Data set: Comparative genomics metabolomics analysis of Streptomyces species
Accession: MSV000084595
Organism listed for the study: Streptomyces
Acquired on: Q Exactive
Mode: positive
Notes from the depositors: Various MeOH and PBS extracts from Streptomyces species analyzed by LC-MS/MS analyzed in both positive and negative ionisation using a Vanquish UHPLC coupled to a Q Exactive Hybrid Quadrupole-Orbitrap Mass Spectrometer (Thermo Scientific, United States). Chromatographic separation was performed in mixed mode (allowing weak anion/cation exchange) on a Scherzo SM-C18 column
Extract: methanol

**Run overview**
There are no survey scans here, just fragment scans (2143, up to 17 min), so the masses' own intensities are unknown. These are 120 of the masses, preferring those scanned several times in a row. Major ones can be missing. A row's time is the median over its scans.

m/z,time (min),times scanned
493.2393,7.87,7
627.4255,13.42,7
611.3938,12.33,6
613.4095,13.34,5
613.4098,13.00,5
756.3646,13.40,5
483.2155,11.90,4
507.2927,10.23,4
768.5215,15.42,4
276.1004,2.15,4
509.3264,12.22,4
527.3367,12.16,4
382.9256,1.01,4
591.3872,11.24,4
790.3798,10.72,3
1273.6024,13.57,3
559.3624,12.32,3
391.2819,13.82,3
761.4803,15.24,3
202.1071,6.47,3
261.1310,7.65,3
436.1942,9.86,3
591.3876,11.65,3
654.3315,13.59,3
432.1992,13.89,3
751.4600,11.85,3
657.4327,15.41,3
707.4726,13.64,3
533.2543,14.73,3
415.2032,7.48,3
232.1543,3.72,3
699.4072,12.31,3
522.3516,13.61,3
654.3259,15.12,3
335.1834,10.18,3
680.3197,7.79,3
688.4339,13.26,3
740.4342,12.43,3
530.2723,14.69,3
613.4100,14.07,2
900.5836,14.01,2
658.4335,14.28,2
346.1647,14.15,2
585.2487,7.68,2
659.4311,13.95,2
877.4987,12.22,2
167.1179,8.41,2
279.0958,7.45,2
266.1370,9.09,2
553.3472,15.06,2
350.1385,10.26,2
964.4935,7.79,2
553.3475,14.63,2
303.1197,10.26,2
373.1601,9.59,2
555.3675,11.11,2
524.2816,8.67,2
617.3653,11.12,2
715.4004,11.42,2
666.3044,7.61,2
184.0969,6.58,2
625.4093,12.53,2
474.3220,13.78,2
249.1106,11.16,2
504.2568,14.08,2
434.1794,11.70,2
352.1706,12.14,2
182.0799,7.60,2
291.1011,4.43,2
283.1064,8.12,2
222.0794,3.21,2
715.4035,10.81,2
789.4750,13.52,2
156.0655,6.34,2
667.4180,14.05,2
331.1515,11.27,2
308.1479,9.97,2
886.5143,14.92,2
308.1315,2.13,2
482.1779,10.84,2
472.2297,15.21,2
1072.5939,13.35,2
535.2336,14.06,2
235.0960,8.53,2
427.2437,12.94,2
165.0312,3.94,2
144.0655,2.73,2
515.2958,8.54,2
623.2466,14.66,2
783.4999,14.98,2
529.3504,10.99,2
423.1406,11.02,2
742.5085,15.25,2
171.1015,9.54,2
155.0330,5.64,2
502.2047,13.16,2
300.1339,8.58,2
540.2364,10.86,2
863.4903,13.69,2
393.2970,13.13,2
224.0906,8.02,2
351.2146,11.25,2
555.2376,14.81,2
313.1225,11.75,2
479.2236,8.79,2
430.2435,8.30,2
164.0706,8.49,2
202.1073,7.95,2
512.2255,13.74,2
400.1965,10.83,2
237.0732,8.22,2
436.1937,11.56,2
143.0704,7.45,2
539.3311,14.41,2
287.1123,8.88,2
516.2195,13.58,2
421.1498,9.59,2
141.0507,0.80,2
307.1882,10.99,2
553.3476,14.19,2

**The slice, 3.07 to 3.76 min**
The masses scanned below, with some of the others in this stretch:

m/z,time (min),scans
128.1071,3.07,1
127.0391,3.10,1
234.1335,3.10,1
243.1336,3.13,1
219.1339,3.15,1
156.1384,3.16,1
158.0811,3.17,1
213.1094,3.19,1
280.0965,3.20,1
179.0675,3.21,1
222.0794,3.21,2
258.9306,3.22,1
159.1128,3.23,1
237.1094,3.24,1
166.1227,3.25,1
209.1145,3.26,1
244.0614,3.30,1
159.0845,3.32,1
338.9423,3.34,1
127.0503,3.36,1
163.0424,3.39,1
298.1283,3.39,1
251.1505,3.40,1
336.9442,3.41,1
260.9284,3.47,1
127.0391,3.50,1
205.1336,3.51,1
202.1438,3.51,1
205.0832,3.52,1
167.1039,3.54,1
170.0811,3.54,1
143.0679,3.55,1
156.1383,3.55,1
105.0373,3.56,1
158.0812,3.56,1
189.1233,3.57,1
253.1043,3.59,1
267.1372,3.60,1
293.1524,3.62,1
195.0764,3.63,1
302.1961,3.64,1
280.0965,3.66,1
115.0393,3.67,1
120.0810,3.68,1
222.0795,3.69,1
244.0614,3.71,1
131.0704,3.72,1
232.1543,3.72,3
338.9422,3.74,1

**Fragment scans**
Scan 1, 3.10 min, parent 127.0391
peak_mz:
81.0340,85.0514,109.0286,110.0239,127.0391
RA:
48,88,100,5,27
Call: Ion formula C6H7O3+; adduct and structure open.
Fragment ions: 127.0391 C6H7O3+ precursor | 109.0286 C6H5O2+ | 81.0340 C5H5O+

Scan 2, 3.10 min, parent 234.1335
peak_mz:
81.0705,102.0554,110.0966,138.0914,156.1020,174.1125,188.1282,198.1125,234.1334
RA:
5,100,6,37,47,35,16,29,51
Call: Likely formula C10H19NO5 ([M+H]+, ion C10H20NO5+). Likely class: Carboxylic acids and derivatives.
Fragment ions: 234.1334 C10H20NO5+ precursor | 198.1125 C10H16NO3+ | 188.1282 C9H18NO3+ | 174.1125 C8H16NO3+ | 156.1020 C8H14NO2+ | 138.0914 C8H12NO+ | 110.0966 C7H12N+ | 102.0554 C4H8NO2+ | 81.0705 C6H9+

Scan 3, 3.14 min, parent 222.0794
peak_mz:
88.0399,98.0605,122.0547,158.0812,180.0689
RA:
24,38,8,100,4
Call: Likely formula C8H15NO4S ([M+H]+, ion C8H16NO4S+). Likely class: Carboxylic acids and derivatives.
Fragment ions: 180.0689 C6H14NO3S+ | 158.0812 C7H12NO3+ | 98.0605 C5H8NO+ | 88.0399 C3H6NO2+

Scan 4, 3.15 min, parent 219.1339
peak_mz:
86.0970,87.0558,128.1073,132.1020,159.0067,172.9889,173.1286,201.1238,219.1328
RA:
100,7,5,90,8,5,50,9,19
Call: Likely formula C9H18N2O4 ([M+H]+, ion C9H19N2O4+).
Fragment ions: 219.1328 C9H19N2O4+ precursor | 201.1238 C9H17N2O3+ | 173.1286 C8H17N2O2+ | 132.1020 C6H14NO2+ | 128.1073 C7H14NO+ | 87.0558 C3H7N2O+ | 86.0970 C5H12N+

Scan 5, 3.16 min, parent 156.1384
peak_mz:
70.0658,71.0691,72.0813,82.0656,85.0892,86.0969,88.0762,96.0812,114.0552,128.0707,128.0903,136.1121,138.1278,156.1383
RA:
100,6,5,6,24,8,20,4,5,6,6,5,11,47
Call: Likely formula C9H17NO ([M+H]+, ion C9H18NO+).
Fragment ions: 156.1383 C9H18NO+ precursor | 138.1278 C9H16N+ | 96.0812 C6H10N+ | 88.0762 C4H10NO+ | 86.0969 C5H12N+ | 82.0656 C5H8N+ | 72.0813 C4H10N+ | 70.0658 C4H8N+

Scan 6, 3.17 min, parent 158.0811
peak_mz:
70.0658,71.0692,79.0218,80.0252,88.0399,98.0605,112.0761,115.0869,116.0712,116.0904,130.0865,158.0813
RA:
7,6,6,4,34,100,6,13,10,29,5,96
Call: Ion formula C7H12NO3+; adduct and structure open.
Fragment ions: 158.0813 C7H12NO3+ precursor | 130.0865 C6H12NO2+ | 116.0712 C5H10NO2+ | 112.0761 C6H10NO+ | 98.0605 C5H8NO+ | 88.0399 C3H6NO2+ | 70.0658 C4H8N+

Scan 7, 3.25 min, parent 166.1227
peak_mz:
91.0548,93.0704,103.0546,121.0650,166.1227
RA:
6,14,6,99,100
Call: Ion formula C10H16NO+; adduct and structure open.
Fragment ions: 166.1227 C10H16NO+ precursor | 121.0650 C8H9O+ | 103.0546 C8H7+ | 93.0704 C7H9+ | 91.0548 C7H7+

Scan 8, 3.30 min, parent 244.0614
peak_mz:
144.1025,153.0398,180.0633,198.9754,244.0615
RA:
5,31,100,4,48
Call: Likely formula C8H15NO4S ([M+Na]+, ion C8H15NNaO4S+). Likely class: Carboxylic acids and derivatives. Another ion of the same compound would help confirm this.
Fragment ions: 244.0615 C8H15NNaO4S+ precursor | 180.0633 C7H11NNaO3+ | 144.1025 C7H14NO2+

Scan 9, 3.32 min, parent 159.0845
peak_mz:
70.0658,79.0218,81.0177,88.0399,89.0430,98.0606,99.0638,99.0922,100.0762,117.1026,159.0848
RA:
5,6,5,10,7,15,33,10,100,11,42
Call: Ion formula C7H12NO3+; adduct and structure open. The selected precursor is its M+1 isotope peak.

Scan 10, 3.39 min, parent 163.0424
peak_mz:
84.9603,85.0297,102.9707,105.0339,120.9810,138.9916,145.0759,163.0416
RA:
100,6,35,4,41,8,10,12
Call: Reads as calcium adduct ion (CaC8H11O+).

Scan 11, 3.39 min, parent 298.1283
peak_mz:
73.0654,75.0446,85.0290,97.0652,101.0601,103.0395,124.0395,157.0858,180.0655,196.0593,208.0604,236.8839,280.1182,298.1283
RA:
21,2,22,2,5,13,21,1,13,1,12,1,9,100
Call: Ion formula C14H20NO6+; adduct and structure open.
Fragment ions: 298.1283 C14H20NO6+ precursor | 280.1182 C14H18NO5+ | 208.0604 C10H10NO4+ | 180.0655 C9H10NO3+ | 157.0858 C8H13O3+ | 124.0395 C6H6NO2+ | 103.0395 C4H7O3+ | 101.0601 C5H9O2+ | 97.0652 C6H9O+ | 85.0290 C4H5O2+ | 75.0446 C3H7O2+ | 73.0654 C4H9O+

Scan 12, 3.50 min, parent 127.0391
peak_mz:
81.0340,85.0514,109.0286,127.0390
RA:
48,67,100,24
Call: Ion formula C6H7O3+; adduct and structure open.
Fragment ions: 127.0390 C6H7O3+ precursor | 109.0286 C6H5O2+ | 81.0340 C5H5O+

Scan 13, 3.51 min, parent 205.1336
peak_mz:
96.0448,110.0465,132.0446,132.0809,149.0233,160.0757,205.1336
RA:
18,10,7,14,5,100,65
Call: Likely formula C12H16N2O ([M+H]+, ion C12H17N2O+). Likely class: Indoles and derivatives.
Candidates for C12H16N2O [M+H]+, with the chance of each: Psilocin, CN(C)CCc1c[nH]c2cccc(O)c12: 0.10 | CN(C)CCC1C(=O)Nc2ccccc21 (in silico): 0.04 | Bufotenine, CN(C)CCc1c[nH]c2ccc(O)cc12: 0.04 | none of these: 0.82
Fragment ions: 205.1336 C12H17N2O+ precursor | 160.0757 C10H10NO+ | 132.0809 C9H10N+ | 132.0446 C8H6NO+ | 96.0448 C5H6NO+

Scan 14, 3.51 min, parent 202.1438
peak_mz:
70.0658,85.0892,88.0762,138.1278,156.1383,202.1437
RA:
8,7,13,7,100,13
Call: Likely formula C10H19NO3 ([M+H]+, ion C10H20NO3+).
Candidates for C10H19NO3 [M+H]+, with the chance of each: CC(=O)C(C)NC(CC(C)C)C(=O)O (in silico): 0.08 | CCC(C)C(NC(C)C(C)=O)C(=O)O (in silico): 0.07 | none of these: 0.85
Fragment ions: 202.1437 C10H20NO3+ precursor | 156.1383 C9H18NO+ | 138.1278 C9H16N+ | 88.0762 C4H10NO+ | 70.0658 C4H8N+

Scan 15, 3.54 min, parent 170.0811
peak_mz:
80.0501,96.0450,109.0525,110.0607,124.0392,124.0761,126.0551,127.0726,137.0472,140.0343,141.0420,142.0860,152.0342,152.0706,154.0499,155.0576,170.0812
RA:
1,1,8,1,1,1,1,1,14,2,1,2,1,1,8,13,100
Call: Likely formula C8H11NO3 ([M+H]+, ion C8H12NO3+).
Fragment ions: 170.0812 C8H12NO3+ precursor | 155.0576 C7H9NO3+• | 154.0499 C7H8NO3+ | 152.0706 C8H10NO2+ | 142.0860 C7H12NO2+ | 140.0343 C6H6NO3+ | 137.0472 C7H7NO2+• | 126.0551 C6H8NO2+ | 124.0761 C7H10NO+ | 124.0392 C6H6NO2+ | 110.0607 C6H8NO+ | 109.0525 C6H7NO+• | 96.0450 C5H6NO+ | 80.0501 C5H6N+

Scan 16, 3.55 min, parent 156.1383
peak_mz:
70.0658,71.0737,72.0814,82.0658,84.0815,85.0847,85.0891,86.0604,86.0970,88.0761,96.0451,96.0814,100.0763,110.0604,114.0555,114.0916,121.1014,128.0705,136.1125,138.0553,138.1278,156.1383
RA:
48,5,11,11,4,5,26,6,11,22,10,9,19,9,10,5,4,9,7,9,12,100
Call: Ion formula C9H18NO+; adduct and structure open.
Fragment ions: 156.1383 C9H18NO+ precursor | 138.1278 C9H16N+ | 121.1014 C9H13+ | 114.0916 C6H12NO+ | 100.0763 C5H10NO+ | 96.0814 C6H10N+ | 88.0761 C4H10NO+ | 86.0970 C5H12N+ | 86.0604 C4H8NO+ | 84.0815 C5H10N+ | 82.0658 C5H8N+ | 72.0814 C4H10N+ | 70.0658 C4H8N+

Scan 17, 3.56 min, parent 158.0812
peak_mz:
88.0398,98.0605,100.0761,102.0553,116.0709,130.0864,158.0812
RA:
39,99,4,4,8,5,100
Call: Ion formula C7H12NO3+; adduct and structure open.
Fragment ions: 158.0812 C7H12NO3+ precursor | 130.0864 C6H12NO2+ | 116.0709 C5H10NO2+ | 102.0553 C4H8NO2+ | 100.0761 C5H10NO+ | 98.0605 C5H8NO+ | 88.0398 C3H6NO2+

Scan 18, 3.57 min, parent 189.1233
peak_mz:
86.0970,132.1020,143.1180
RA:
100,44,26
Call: Likely formula C8H16N2O3 ([M+H]+, ion C8H17N2O3+). Likely class: Carboxylic acids and derivatives.
Candidates for C8H16N2O3 [M+H]+, with the chance of each: Gly-Ile, CCC(C)C(NC(=O)CN)C(=O)O: 0.16 | Gly-Leu, CC(C)CC(NC(=O)CN)C(=O)O: 0.12 | none of these: 0.72
Fragment ions: 143.1180 C7H15N2O+ | 132.1020 C6H14NO2+ | 86.0970 C5H12N+

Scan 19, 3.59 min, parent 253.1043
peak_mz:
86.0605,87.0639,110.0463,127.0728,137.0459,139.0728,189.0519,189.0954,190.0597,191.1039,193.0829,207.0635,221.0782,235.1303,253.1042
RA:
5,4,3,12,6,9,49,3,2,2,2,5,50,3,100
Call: Losses from the precursor: CH4O to 221.0782, C2H6O to 207.0635. Tentative formulas, best first: C9H13N6O3+ 0.81. If right, neutral C9H12N6O3, [M+H]+. If C9H13N6O3+: assigned product ions: 221.0782 C8H9N6O2+, 207.0635 C7H7N6O2+, 193.0829 C7H9N6O+, 191.1039 C8H11N6+, 189.0519 C7H5N6O+, 137.0459 C5H5N4O+, 86.0605 C4H8NO+.

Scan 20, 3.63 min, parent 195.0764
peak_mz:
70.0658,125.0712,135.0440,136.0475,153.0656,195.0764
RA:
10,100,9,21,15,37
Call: Ion formula C9H11N2O3+; adduct and structure open.
Candidates for C9H12N2O4 [M+H-H2O]+, with the chance of each: O=C(O)CC1NC(=O)C2CCCN2C1=O: 0.27 | none of these: 0.73
Fragment ions: 195.0764 C9H11N2O3+ precursor | 153.0656 C7H9N2O2+ | 135.0440 C8H7O2+ | 125.0712 C6H9N2O+ | 70.0658 C4H8N+

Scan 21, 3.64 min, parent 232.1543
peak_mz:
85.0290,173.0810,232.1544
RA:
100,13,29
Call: Ion formula C11H22NO4+; adduct and structure open.
Fragment ions: 232.1544 C11H22NO4+ precursor | 173.0810 C8H13O4+ | 85.0290 C4H5O2+

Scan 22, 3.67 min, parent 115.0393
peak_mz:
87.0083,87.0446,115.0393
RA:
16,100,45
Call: Ion formula C5H7O3+; adduct and structure open.
Fragment ions: 115.0393 C5H7O3+ precursor | 87.0446 C4H7O2+ | 87.0083 C3H3O3+

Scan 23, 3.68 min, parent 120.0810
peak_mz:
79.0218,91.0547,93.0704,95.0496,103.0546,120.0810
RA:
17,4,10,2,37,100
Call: Ion formula C8H10N+; adduct and structure open.
Fragment ions: 120.0810 C8H10N+ precursor | 103.0546 C8H7+ | 93.0704 C7H9+ | 91.0547 C7H7+

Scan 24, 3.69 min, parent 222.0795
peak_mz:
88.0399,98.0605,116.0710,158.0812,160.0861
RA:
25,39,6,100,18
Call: Likely formula C8H15NO4S ([M+H]+, ion C8H16NO4S+).
Fragment ions: 158.0812 C7H12NO3+ | 116.0710 C5H10NO2+ | 98.0605 C5H8NO+ | 88.0399 C3H6NO2+

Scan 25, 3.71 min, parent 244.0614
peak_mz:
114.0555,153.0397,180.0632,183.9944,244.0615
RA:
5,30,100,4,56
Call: Appears at about the same time as scan 24, and the two masses fit one molecule, C8H15NO4S, as [M+H]+ there and [M+Na]+ here. The ion is then C8H15NNaO4S+.
Fragment ions: 244.0615 C8H15NNaO4S+ precursor | 180.0632 C7H11NNaO3+ | 114.0555 C5H8NO2+

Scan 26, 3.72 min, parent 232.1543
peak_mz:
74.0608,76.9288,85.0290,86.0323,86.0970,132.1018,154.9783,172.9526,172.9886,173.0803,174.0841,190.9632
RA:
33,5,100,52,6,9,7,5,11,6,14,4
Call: Ion formula C11H22NO4+; adduct and structure open.
Fragment ions: 173.0803 C8H13O4+ | 132.1018 C6H14NO2+ | 86.0970 C5H12N+ | 85.0290 C4H5O2+ | 74.0608 C3H8NO+

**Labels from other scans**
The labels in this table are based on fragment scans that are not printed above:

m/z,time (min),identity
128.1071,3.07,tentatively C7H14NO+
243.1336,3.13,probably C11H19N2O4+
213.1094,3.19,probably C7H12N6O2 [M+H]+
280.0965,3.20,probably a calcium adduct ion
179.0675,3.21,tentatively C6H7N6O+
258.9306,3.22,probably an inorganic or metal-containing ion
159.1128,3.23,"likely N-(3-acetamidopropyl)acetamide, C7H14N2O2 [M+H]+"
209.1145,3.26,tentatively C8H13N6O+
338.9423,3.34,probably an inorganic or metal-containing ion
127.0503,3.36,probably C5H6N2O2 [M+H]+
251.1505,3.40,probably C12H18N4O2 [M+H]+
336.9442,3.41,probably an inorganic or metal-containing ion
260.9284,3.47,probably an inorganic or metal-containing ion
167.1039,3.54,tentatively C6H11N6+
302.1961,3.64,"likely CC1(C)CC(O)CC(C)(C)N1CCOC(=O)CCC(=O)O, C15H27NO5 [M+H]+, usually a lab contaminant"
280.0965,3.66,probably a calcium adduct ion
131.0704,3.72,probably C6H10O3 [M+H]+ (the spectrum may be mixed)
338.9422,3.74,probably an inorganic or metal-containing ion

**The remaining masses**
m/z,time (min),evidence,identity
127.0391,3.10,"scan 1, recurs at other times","C6H7O3+ (perhaps background, or a peak's tail)"
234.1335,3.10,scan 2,probably C10H19NO5 [M+H]+
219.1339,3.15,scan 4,probably C9H18N2O4 [M+H]+
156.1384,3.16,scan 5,probably C9H17NO [M+H]+
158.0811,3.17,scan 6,C7H12NO3+
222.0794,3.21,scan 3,probably C8H15NO4S [M+H]+
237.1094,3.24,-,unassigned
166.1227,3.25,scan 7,C10H16NO+
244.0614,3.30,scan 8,probably C8H15NO4S [M+Na]+
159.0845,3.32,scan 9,perhaps an isotope peak of C7H12NO3+
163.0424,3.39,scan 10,probably a calcium adduct ion
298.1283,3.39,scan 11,C14H20NO6+
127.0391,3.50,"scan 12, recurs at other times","C6H7O3+ (perhaps background, or a peak's tail)"
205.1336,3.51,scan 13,probably C12H16N2O [M+H]+
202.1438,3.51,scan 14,probably C10H19NO3 [M+H]+
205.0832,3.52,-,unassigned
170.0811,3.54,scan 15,probably C8H11NO3 [M+H]+
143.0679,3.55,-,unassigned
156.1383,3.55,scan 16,C9H18NO+
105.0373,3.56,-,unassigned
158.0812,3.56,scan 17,C7H12NO3+
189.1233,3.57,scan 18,probably C8H16N2O3 [M+H]+
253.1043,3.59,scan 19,unassigned
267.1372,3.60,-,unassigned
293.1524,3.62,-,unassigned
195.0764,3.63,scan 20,C9H11N2O3+
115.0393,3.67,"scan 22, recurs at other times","C5H7O3+ (perhaps background, or a peak's tail)"
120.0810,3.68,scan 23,C8H10N+
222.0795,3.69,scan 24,probably C8H15NO4S [M+H]+
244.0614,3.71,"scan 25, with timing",probably [M+Na]+ of the molecule that gives 222.0795 (C8H15NO4S)
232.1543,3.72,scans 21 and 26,C11H22NO4+

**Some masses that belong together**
- At 3.69 min, 2 masses probably come from one molecule, C8H15NO4S: 222.0795 [M+H]+ and 244.0614 [M+Na]+.